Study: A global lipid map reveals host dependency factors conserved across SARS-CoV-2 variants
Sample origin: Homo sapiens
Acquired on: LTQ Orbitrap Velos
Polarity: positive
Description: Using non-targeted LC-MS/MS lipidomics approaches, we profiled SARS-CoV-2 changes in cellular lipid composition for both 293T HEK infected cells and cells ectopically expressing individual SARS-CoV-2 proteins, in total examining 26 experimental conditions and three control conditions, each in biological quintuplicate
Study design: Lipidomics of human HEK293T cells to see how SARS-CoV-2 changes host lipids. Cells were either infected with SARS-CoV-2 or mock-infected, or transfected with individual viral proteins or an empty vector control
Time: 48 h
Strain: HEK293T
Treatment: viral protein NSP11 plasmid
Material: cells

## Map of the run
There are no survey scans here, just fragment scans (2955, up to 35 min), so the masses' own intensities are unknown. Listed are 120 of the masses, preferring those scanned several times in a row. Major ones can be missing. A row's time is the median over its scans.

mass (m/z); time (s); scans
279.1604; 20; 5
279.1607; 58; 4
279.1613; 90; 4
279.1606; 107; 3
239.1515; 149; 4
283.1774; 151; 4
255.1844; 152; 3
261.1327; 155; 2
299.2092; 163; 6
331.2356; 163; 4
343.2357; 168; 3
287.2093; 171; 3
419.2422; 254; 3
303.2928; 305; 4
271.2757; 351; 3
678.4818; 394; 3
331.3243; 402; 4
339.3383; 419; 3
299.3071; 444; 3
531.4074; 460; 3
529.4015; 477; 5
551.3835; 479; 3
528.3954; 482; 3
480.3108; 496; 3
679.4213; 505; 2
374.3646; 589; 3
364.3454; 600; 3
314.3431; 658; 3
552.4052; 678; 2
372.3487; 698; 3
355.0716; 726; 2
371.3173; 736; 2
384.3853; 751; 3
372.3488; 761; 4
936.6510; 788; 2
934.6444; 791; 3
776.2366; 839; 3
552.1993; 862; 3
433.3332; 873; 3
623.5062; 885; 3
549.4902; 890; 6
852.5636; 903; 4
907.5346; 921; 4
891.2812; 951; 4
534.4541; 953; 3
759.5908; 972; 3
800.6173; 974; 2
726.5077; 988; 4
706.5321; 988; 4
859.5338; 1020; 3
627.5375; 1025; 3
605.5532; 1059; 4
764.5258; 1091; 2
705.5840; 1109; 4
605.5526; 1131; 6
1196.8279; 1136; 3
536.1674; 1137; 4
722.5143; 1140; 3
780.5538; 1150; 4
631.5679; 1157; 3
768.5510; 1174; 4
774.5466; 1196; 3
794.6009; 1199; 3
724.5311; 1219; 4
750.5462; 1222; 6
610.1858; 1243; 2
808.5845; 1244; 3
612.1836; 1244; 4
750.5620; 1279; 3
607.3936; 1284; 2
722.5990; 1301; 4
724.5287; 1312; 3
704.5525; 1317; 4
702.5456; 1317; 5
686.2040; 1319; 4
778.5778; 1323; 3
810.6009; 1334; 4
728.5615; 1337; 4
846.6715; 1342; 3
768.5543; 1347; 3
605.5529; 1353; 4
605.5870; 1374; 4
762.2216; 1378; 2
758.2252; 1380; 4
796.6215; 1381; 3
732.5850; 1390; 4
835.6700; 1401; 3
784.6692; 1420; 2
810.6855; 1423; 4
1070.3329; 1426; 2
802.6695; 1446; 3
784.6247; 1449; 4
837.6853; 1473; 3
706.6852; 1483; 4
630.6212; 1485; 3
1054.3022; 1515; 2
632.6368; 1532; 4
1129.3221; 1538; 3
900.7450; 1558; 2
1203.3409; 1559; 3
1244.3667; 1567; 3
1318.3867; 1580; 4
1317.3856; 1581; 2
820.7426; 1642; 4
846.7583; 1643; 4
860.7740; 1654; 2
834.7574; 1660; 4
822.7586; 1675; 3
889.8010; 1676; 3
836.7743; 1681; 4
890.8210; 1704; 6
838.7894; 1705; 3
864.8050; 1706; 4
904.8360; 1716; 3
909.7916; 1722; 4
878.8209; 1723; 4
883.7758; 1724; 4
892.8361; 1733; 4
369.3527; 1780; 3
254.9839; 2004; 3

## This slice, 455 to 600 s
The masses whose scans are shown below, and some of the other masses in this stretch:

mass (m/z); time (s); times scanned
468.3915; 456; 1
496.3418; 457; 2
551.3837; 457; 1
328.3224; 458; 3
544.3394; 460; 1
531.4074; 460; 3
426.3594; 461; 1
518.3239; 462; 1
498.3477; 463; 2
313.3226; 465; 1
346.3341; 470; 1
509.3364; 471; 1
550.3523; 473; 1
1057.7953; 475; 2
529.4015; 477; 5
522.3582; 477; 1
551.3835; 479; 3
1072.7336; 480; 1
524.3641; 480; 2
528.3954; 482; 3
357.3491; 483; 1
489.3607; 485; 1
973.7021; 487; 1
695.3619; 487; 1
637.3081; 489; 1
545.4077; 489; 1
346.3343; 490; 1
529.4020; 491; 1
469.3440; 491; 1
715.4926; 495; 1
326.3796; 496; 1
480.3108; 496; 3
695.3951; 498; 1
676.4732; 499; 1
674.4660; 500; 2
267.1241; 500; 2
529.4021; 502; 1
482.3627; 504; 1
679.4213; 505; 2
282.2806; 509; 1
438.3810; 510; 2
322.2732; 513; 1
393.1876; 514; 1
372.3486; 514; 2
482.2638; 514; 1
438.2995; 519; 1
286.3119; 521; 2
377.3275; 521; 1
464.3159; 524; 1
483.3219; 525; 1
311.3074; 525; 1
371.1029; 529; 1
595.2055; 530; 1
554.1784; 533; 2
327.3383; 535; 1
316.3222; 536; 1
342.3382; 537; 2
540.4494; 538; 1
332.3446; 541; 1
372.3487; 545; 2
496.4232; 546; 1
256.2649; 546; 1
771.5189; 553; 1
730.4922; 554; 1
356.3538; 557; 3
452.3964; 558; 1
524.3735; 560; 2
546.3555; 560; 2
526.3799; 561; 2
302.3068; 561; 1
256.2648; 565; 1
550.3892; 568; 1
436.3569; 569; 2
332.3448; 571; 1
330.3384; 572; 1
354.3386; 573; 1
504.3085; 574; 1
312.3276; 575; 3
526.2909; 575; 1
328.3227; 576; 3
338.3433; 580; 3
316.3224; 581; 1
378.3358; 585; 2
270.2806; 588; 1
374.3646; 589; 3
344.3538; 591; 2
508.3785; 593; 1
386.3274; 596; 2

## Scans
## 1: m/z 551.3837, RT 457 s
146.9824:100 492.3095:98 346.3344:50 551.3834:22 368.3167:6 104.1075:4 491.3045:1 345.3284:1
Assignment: Ion formula probably C32H52N2NaO4+. Another ion of the same compound would help confirm this.
Fragment ions: m/z 346.3344 C20H44NO3+; m/z 492.3095 C29H43NNaO4+ loss of C3H9N; m/z 551.3834 precursor

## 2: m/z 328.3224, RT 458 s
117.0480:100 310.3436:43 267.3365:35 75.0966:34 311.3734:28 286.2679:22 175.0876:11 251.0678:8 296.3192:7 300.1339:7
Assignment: Ion formula probably C20H42NO2+. Some main peaks are unassigned, so the spectrum may be mixed.

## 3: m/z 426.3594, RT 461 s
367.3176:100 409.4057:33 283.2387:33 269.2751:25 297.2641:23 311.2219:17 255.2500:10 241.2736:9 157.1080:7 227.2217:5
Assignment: Ion formula probably C25H48NO4+. A better scan would help confirm this.

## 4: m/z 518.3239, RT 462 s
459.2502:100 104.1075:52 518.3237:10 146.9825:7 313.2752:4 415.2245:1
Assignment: Likely the lipid LPC 16:0 (C24H50NO7P, [M+Na]+).
Fragment ions: m/z 104.1075 C5H14NO+; m/z 146.9825 C2H5NaO4P+; m/z 313.2752 C19H37O3+; m/z 459.2502 C21H41NaO7P+ loss of C3H9N; m/z 518.3237 precursor

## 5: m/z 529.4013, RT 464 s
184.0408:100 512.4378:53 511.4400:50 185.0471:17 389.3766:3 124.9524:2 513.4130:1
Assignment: Ion formula probably C32H53N2O4+. A better scan would help confirm this.

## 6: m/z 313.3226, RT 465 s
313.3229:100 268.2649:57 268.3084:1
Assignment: Ion C19H41N2O+, likely [M+H]+ of C19H40N2O; structure open.
Fragment ions: m/z 268.2649 C17H34NO+ loss of C2H7N; m/z 313.3229 precursor
Candidates for C19H40N2O [M+H]+, with the chance of each: N-[3-(dimethylamino)propyl]tetradecanamide, CCCCCCCCCCCCCC(=O)NCCCN(C)C (0.43); N-[3-(dimethylamino)propyl]-2-hexyloctanamide, CCCCCCC(CCCCCC)C(=O)NCCCN(C)C (0.06); N-[2-(dimethylamino)ethyl]-N-methyltetradecanamide, CCCCCCCCCCCCCC(=O)N(C)CCN(C)C (0.04); N-[2-(dimethylamino)ethyl]pentadecanamide, CCCCCCCCCCCCCCC(=O)NCCN(C)C (0.03); none of these (0.44)

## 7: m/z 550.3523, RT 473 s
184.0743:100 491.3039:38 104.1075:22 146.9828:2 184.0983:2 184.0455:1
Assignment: Ion C27H53NO8P+, likely [M+H]+ of C27H52NO8P; structure open. Class: Glycerophospholipids.
Fragment ions: m/z 104.1075 C5H14NO+; m/z 184.0743 C5H15NO4P+
Candidates for C27H53NO8P [M+H]+, with the chance of each: CCCCCCCCC=CCCCCCCCC(=O)OCC(COP(=O)(O)OCC[N+](C)(C)C)OC=O (0.18); CCCCCCCCC=CCCCCCCCC(=O)OC(COC=O)COP(=O)(O)OCC[N+](C)(C)C (0.06); none of these (0.76)

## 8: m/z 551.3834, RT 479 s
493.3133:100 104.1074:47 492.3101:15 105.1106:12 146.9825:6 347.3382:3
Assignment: Ion formula probably C32H52N2NaO4+. Another ion of the same compound would help confirm this.

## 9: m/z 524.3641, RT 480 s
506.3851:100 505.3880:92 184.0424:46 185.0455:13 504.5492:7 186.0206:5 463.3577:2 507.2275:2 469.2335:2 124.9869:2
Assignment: Ion formula C26H53NO7P+; adduct and structure open. The selected precursor is its M+2 isotope peak.

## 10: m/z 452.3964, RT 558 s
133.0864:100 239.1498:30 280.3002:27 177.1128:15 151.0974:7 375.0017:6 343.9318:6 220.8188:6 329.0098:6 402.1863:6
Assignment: [M+NH4]+ of C24H50O6; a weak lead is CCCCCCCCCCCCCCOCCOCCOCCOCCOCCO or something close to it. Class: Organooxygen compounds.
Fragment ions: m/z 151.0974 C6H15O4+; m/z 239.1498 C10H23O6+

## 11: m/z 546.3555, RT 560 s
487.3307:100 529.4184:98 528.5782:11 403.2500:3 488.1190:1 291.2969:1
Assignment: Ion formula C26H54NNaO7P+; adduct and structure open. A better scan would help confirm this. Some main peaks are unassigned, so the spectrum may be mixed.

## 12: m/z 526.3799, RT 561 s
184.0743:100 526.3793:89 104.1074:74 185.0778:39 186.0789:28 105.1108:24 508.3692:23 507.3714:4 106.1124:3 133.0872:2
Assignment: Ion formula C26H55NO7P+; adduct and structure open. Class: Glycerophospholipids. The selected precursor is its M+2 isotope peak.

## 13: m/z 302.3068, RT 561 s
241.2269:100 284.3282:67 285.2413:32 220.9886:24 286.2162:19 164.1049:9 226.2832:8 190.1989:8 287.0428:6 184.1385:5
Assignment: Ion formula C18H40NO2+; adduct and structure open. Some main peaks are unassigned, so the spectrum may be mixed.

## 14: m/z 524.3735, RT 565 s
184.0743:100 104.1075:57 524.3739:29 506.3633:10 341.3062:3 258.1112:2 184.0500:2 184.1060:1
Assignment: Lipid: LPC 18:0 (C26H54NO7P, [M+H]+). Branching and the place of the chain on the backbone are not determined.
Fragment ions: m/z 104.1075 C5H14NO+; m/z 184.0743 C5H15NO4P+; m/z 506.3633 C26H53NO6P+ loss of H2O; m/z 524.3739 precursor

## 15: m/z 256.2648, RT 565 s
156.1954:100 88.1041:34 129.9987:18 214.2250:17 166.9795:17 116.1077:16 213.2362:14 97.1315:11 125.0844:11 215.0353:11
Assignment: Ion formula probably C16H34NO+. A better scan would help confirm this. Some main peaks are unassigned, so the spectrum may be mixed.

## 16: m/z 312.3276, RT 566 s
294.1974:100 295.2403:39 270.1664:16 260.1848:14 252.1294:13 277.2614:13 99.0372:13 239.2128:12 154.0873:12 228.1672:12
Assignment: Ion formula probably C20H42NO+. A better scan would help confirm this. Some main peaks are unassigned, so the spectrum may be mixed.

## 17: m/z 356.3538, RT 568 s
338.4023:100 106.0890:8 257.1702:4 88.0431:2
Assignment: Ion formula C22H46NO2+; adduct and structure open. Some main peaks are unassigned, so the spectrum may be mixed.

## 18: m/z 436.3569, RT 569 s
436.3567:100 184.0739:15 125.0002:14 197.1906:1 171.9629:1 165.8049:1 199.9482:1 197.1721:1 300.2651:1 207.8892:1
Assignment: Ion formula probably C23H51NO4P+.
Fragment ions: m/z 125.0002 C2H6O4P+; m/z 184.0739 C5H15NO4P+; m/z 197.1906 C13H25O+; m/z 436.3567 precursor
Candidates, with the chance of each: 2-[hydroxy(octadecoxy)phosphoryl]oxyethyl-trimethylazanium, CCCCCCCCCCCCCCCCCCOP(=O)([O-])OCC[N+](C)(C)C as [M+H]+ (0.16); CCCCCCCCCCCCCCC(CCC)OP(=O)(O)OCC[N+](C)(C)C as [M]+ (0.07); CCCCCCCCCCCCCCCCC(C)OP(=O)(O)OCC[N+](C)(C)C as [M]+ (0.06); CCCCCCCCCCCOP(=O)([O-])OCC[N+](C)(C)CCCCCCCC as [M+H]+ (0.05); CCCCCCCCCCC[N+](C)(C)CCOP(=O)([O-])OCC(CC)CCCC as [M+H]+ (0.04); none of these (0.62)

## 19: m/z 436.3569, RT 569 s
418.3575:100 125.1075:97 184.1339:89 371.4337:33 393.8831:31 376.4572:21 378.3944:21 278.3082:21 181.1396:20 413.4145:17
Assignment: Ion formula probably C23H51NO4P+. A better scan would help confirm this. Some main peaks are unassigned, so the spectrum may be mixed.

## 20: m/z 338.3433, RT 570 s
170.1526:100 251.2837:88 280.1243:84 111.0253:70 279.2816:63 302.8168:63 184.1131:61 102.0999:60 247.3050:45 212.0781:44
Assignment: Ion formula C22H44NO+; adduct and structure open. A better scan would help confirm this. Some main peaks are unassigned, so the spectrum may be mixed.

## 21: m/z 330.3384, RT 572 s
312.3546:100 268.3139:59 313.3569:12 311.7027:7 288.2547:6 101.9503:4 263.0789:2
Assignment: Ion formula probably C20H44NO2+. A better scan would help confirm this. Some main peaks are unassigned, so the spectrum may be mixed.

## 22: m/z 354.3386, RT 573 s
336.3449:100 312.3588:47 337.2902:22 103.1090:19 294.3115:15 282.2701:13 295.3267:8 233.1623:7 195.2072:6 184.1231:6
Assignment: Ion formula probably C22H44NO2+. A better scan would help confirm this. Some main peaks are unassigned, so the spectrum may be mixed.

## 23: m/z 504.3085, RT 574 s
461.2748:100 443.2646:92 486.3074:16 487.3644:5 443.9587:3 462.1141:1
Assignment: Ion formula probably C23H48NNaO7P+. A better scan would help confirm this. Some main peaks are unassigned, so the spectrum may be mixed.

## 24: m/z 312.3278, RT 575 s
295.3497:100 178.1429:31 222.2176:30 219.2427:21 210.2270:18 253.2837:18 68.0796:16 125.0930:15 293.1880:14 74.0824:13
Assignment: Ion formula probably C20H42NO+. A better scan would help confirm this. Some main peaks are unassigned, so the spectrum may be mixed.

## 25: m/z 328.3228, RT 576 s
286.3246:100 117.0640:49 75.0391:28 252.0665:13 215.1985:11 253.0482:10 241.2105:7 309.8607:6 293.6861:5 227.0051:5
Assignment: Ion formula probably C20H42NO2+.

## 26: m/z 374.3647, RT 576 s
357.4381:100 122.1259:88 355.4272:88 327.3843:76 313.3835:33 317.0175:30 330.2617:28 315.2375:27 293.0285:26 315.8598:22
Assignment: Ion formula probably C22H48NO3+. A better scan would help confirm this. Some main peaks are unassigned, so the spectrum may be mixed.

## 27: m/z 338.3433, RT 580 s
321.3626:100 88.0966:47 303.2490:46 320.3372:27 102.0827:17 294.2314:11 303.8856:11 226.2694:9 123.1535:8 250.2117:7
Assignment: Ion formula probably C22H44NO+. A better scan would help confirm this. Some main peaks are unassigned, so the spectrum may be mixed.

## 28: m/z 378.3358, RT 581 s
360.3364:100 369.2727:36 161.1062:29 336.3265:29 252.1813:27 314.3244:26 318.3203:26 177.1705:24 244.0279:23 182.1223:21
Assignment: Ion formula C22H45NNaO2+; adduct and structure open. Another ion of the same compound would help confirm this. Some main peaks are unassigned, so the spectrum may be mixed.

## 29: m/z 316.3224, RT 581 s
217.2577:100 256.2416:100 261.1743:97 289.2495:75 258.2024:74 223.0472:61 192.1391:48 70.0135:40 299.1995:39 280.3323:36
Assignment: Ion formula probably C19H42NO2+. Some main peaks are unassigned, so the spectrum may be mixed.

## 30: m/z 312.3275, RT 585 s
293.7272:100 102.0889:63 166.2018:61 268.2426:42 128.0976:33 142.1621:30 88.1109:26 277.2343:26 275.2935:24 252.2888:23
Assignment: Ion formula probably C20H42NO+. A better scan would help confirm this. Some main peaks are unassigned, so the spectrum may be mixed.

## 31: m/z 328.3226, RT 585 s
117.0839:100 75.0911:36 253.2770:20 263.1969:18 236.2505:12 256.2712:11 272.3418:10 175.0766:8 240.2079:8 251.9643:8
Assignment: Ion formula probably C20H42NO2+. Some main peaks are unassigned, so the spectrum may be mixed.

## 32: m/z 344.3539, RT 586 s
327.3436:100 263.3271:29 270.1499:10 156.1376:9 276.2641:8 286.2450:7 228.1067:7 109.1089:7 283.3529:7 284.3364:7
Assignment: Ion formula probably C21H46NO2+. Some main peaks are unassigned, so the spectrum may be mixed.

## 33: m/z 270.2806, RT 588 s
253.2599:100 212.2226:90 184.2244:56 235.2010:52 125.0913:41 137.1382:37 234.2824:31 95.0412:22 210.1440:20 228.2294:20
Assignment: Ion formula probably C17H36NO+. A better scan would help confirm this. Some main peaks are unassigned, so the spectrum may be mixed.

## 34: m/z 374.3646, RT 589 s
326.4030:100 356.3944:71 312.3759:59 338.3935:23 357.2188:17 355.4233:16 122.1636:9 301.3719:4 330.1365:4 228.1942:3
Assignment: Ion formula probably C22H48NO3+. Another ion of the same compound would help confirm this. Some main peaks are unassigned, so the spectrum may be mixed.

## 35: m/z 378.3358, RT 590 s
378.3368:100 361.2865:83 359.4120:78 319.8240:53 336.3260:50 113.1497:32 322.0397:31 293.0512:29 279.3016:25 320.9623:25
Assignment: Ion formula probably C22H45NNaO2+. Another ion of the same compound would help confirm this. Some main peaks are unassigned, so the spectrum may be mixed.

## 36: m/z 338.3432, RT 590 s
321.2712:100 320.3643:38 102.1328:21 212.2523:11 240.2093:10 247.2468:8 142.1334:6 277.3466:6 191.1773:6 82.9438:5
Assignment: Ion formula probably C22H44NO+. A better scan would help confirm this. Some main peaks are unassigned, so the spectrum may be mixed.

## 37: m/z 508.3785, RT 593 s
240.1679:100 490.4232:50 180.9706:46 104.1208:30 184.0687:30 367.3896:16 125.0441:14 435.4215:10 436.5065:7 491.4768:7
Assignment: Ion formula probably C26H55NO6P+. Some main peaks are unassigned, so the spectrum may be mixed.

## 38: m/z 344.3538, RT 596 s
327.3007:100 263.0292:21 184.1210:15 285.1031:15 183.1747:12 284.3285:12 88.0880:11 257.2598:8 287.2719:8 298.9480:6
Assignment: Ion formula probably C21H46NO2+. Some main peaks are unassigned, so the spectrum may be mixed.

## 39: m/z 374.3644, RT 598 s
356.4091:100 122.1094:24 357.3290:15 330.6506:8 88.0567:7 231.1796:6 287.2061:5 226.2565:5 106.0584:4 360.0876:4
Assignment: Ion formula C22H48NO3+; adduct and structure open. Another ion of the same compound would help confirm this. Some main peaks are unassigned, so the spectrum may be mixed.

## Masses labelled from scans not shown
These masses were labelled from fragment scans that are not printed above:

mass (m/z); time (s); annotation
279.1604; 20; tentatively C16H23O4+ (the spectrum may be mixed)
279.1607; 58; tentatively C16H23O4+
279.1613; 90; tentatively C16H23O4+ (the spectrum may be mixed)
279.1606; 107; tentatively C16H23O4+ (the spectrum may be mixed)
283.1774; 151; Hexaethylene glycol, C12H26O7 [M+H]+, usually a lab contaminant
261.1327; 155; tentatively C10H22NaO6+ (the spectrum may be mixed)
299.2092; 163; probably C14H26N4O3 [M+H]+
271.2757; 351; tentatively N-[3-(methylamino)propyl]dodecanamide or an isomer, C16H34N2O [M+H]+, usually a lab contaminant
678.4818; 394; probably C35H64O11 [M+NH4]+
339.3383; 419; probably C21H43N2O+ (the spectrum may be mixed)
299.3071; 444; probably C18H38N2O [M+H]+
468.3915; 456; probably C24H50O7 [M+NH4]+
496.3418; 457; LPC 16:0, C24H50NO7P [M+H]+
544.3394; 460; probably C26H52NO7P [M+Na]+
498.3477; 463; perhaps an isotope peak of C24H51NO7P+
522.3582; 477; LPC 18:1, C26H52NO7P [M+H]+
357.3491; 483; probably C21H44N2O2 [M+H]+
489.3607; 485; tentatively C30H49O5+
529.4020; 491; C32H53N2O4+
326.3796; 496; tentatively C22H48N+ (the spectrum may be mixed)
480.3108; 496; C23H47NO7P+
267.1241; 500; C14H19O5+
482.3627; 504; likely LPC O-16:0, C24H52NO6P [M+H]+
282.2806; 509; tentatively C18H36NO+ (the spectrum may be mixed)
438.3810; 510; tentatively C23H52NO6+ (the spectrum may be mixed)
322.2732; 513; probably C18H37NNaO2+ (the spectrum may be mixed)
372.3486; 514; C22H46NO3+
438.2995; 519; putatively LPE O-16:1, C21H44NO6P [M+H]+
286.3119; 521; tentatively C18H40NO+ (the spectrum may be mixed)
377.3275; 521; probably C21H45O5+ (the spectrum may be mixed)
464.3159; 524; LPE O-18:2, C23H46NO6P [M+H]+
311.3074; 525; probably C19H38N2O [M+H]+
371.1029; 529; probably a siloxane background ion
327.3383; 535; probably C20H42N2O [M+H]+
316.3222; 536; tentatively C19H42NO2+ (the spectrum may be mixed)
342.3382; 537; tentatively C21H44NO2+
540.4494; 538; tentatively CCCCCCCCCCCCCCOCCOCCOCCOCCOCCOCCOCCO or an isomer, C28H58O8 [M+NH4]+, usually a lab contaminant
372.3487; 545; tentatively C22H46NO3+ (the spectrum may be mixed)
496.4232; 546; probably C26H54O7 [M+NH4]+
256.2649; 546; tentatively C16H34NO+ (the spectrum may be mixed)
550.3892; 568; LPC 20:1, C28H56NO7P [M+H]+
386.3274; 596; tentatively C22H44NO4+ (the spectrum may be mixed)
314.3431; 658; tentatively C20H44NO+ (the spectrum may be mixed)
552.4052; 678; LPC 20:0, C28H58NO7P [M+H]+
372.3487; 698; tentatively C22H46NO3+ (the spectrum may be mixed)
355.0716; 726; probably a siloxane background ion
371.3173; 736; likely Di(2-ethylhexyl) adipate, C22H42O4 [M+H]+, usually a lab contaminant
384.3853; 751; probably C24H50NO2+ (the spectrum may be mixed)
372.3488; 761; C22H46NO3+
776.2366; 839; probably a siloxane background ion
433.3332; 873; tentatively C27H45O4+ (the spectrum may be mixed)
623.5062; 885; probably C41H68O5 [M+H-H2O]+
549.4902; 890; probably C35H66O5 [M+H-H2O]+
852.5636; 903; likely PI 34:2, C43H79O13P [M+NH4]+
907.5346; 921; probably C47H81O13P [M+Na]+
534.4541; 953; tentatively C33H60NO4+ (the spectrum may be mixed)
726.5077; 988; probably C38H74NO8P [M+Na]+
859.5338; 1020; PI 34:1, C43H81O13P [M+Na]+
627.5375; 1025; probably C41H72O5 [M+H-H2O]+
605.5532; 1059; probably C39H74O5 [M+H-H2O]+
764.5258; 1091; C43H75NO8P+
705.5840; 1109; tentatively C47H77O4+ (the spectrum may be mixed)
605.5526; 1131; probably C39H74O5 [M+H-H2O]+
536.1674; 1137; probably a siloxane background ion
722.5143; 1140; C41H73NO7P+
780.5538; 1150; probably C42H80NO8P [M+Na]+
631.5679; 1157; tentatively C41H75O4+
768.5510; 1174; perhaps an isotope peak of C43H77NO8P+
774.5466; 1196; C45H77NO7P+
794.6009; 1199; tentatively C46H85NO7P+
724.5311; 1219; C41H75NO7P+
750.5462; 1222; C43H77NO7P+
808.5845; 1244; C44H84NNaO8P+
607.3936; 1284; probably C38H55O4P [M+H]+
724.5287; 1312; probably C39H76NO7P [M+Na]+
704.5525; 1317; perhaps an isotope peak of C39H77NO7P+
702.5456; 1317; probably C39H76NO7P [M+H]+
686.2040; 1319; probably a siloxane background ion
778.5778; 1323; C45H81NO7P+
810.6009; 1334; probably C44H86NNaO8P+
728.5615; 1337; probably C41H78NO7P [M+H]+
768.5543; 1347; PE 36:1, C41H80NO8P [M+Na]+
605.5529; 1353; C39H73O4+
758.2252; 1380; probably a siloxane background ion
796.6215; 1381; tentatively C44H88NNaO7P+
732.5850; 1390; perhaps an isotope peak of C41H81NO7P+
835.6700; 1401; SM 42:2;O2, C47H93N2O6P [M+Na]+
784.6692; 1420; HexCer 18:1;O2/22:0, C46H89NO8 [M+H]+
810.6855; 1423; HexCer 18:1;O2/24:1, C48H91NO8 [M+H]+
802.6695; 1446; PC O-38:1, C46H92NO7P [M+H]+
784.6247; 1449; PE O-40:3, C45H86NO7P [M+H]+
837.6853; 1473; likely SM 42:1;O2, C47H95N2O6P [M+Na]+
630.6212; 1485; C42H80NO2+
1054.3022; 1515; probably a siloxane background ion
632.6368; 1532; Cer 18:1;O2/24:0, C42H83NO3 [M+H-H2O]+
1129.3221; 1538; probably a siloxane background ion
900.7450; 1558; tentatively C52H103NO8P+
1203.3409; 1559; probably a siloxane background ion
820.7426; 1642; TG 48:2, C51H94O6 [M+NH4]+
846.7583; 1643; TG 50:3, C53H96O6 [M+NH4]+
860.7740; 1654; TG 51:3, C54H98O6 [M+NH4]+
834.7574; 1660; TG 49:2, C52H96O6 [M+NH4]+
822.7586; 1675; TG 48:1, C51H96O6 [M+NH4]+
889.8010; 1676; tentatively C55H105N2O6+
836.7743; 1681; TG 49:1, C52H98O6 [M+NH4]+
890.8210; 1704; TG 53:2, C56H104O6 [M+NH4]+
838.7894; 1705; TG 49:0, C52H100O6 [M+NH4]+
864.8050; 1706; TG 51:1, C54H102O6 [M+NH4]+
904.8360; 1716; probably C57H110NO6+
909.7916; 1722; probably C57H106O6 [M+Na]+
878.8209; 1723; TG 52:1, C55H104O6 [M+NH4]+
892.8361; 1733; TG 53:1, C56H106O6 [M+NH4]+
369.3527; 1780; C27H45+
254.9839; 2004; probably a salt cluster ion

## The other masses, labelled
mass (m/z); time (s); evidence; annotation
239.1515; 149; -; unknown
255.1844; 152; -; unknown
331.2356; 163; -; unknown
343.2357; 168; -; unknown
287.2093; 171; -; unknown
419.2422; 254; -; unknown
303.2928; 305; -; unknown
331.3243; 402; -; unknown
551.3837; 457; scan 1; tentatively C32H52N2NaO4+
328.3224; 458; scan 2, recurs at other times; tentatively C20H42NO2+ (the spectrum may be mixed) (perhaps background, or a peak's tail)
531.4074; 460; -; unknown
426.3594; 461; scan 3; tentatively C25H48NO4+
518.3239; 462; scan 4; likely LPC 16:0, C24H50NO7P [M+Na]+
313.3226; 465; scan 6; probably C19H40N2O [M+H]+
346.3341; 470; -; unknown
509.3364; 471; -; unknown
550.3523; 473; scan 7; probably C27H52NO8P [M+H]+
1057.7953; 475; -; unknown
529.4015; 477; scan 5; tentatively C32H53N2O4+
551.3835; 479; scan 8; tentatively C32H52N2NaO4+
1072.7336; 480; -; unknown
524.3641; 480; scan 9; perhaps an isotope peak of C26H53NO7P+
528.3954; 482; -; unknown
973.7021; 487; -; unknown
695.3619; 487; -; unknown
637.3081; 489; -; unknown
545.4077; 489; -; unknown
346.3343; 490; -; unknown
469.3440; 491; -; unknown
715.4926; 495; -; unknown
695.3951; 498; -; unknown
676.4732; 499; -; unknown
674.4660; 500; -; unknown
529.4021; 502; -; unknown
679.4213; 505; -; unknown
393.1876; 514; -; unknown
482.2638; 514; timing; probably [M+2Na-H]+ of the molecule that gives 438.2995 (putatively LPE O-16:1)
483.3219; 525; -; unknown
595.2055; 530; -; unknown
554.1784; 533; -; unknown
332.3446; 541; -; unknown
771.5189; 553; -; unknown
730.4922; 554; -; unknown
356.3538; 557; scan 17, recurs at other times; probably C22H46NO2+ (the spectrum may be mixed) (perhaps background, or a peak's tail)
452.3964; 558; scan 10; tentatively CCCCCCCCCCCCCCOCCOCCOCCOCCOCCO or an isomer, C24H50O6 [M+NH4]+, usually a lab contaminant
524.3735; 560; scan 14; LPC 18:0, C26H54NO7P [M+H]+
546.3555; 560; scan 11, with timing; probably [M+Na]+ of the molecule that gives 524.3735 (LPC 18:0)
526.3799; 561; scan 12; perhaps an isotope peak of C26H55NO7P+
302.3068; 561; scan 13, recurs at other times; probably C18H40NO2+ (the spectrum may be mixed) (perhaps background, or a peak's tail)
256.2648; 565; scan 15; tentatively C16H34NO+ (the spectrum may be mixed)
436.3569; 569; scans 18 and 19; tentatively C23H51NO4P+
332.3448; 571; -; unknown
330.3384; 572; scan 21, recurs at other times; tentatively C20H44NO2+ (the spectrum may be mixed) (perhaps background, or a peak's tail)
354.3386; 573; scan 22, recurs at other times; tentatively C22H44NO2+ (the spectrum may be mixed) (perhaps background, or a peak's tail)
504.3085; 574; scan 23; tentatively C23H48NNaO7P+ (the spectrum may be mixed)
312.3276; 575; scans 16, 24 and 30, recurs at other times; tentatively C20H42NO+ (the spectrum may be mixed) (perhaps background, or a peak's tail)
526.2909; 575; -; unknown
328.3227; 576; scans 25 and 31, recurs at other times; tentatively C20H42NO2+ (perhaps background, or a peak's tail)
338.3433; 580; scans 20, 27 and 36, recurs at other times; probably C22H44NO+ (the spectrum may be mixed) (perhaps background, or a peak's tail)
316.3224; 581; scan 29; tentatively C19H42NO2+ (the spectrum may be mixed)
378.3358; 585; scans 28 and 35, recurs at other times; probably C22H45NNaO2+ (the spectrum may be mixed) (perhaps background, or a peak's tail)
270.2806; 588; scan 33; tentatively C17H36NO+ (the spectrum may be mixed)
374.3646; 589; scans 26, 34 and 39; tentatively C22H48NO3+ (the spectrum may be mixed)
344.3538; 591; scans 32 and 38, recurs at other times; tentatively C21H46NO2+ (the spectrum may be mixed) (perhaps background, or a peak's tail)
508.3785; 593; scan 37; tentatively C26H55NO6P+ (the spectrum may be mixed)
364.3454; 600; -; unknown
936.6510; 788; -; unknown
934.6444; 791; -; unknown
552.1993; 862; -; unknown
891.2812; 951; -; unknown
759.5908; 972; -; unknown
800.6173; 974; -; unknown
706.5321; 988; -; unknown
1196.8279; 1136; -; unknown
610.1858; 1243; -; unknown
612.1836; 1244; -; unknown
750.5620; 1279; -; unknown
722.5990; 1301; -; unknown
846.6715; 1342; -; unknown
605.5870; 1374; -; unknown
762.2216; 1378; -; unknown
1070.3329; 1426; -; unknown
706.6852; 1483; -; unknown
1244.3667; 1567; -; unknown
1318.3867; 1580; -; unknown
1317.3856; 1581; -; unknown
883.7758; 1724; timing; probably [M+Na]+ of the molecule that gives 878.8209 (TG 52:1)

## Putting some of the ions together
- At 519 s, 2 masses probably come from one molecule, putatively LPE O-16:1 (C21H44NO6P): 438.2995 [M+H]+ and 482.2638 [M+2Na-H]+.
- At 560 s, 2 masses probably come from one molecule, LPC 18:0 (C26H54NO7P): 524.3735 [M+H]+ and 546.3555 [M+Na]+.
- At 1723 s, 2 masses probably come from one molecule, TG 52:1 (C55H104O6): 878.8209 [M+NH4]+ and 883.7758 [M+Na]+.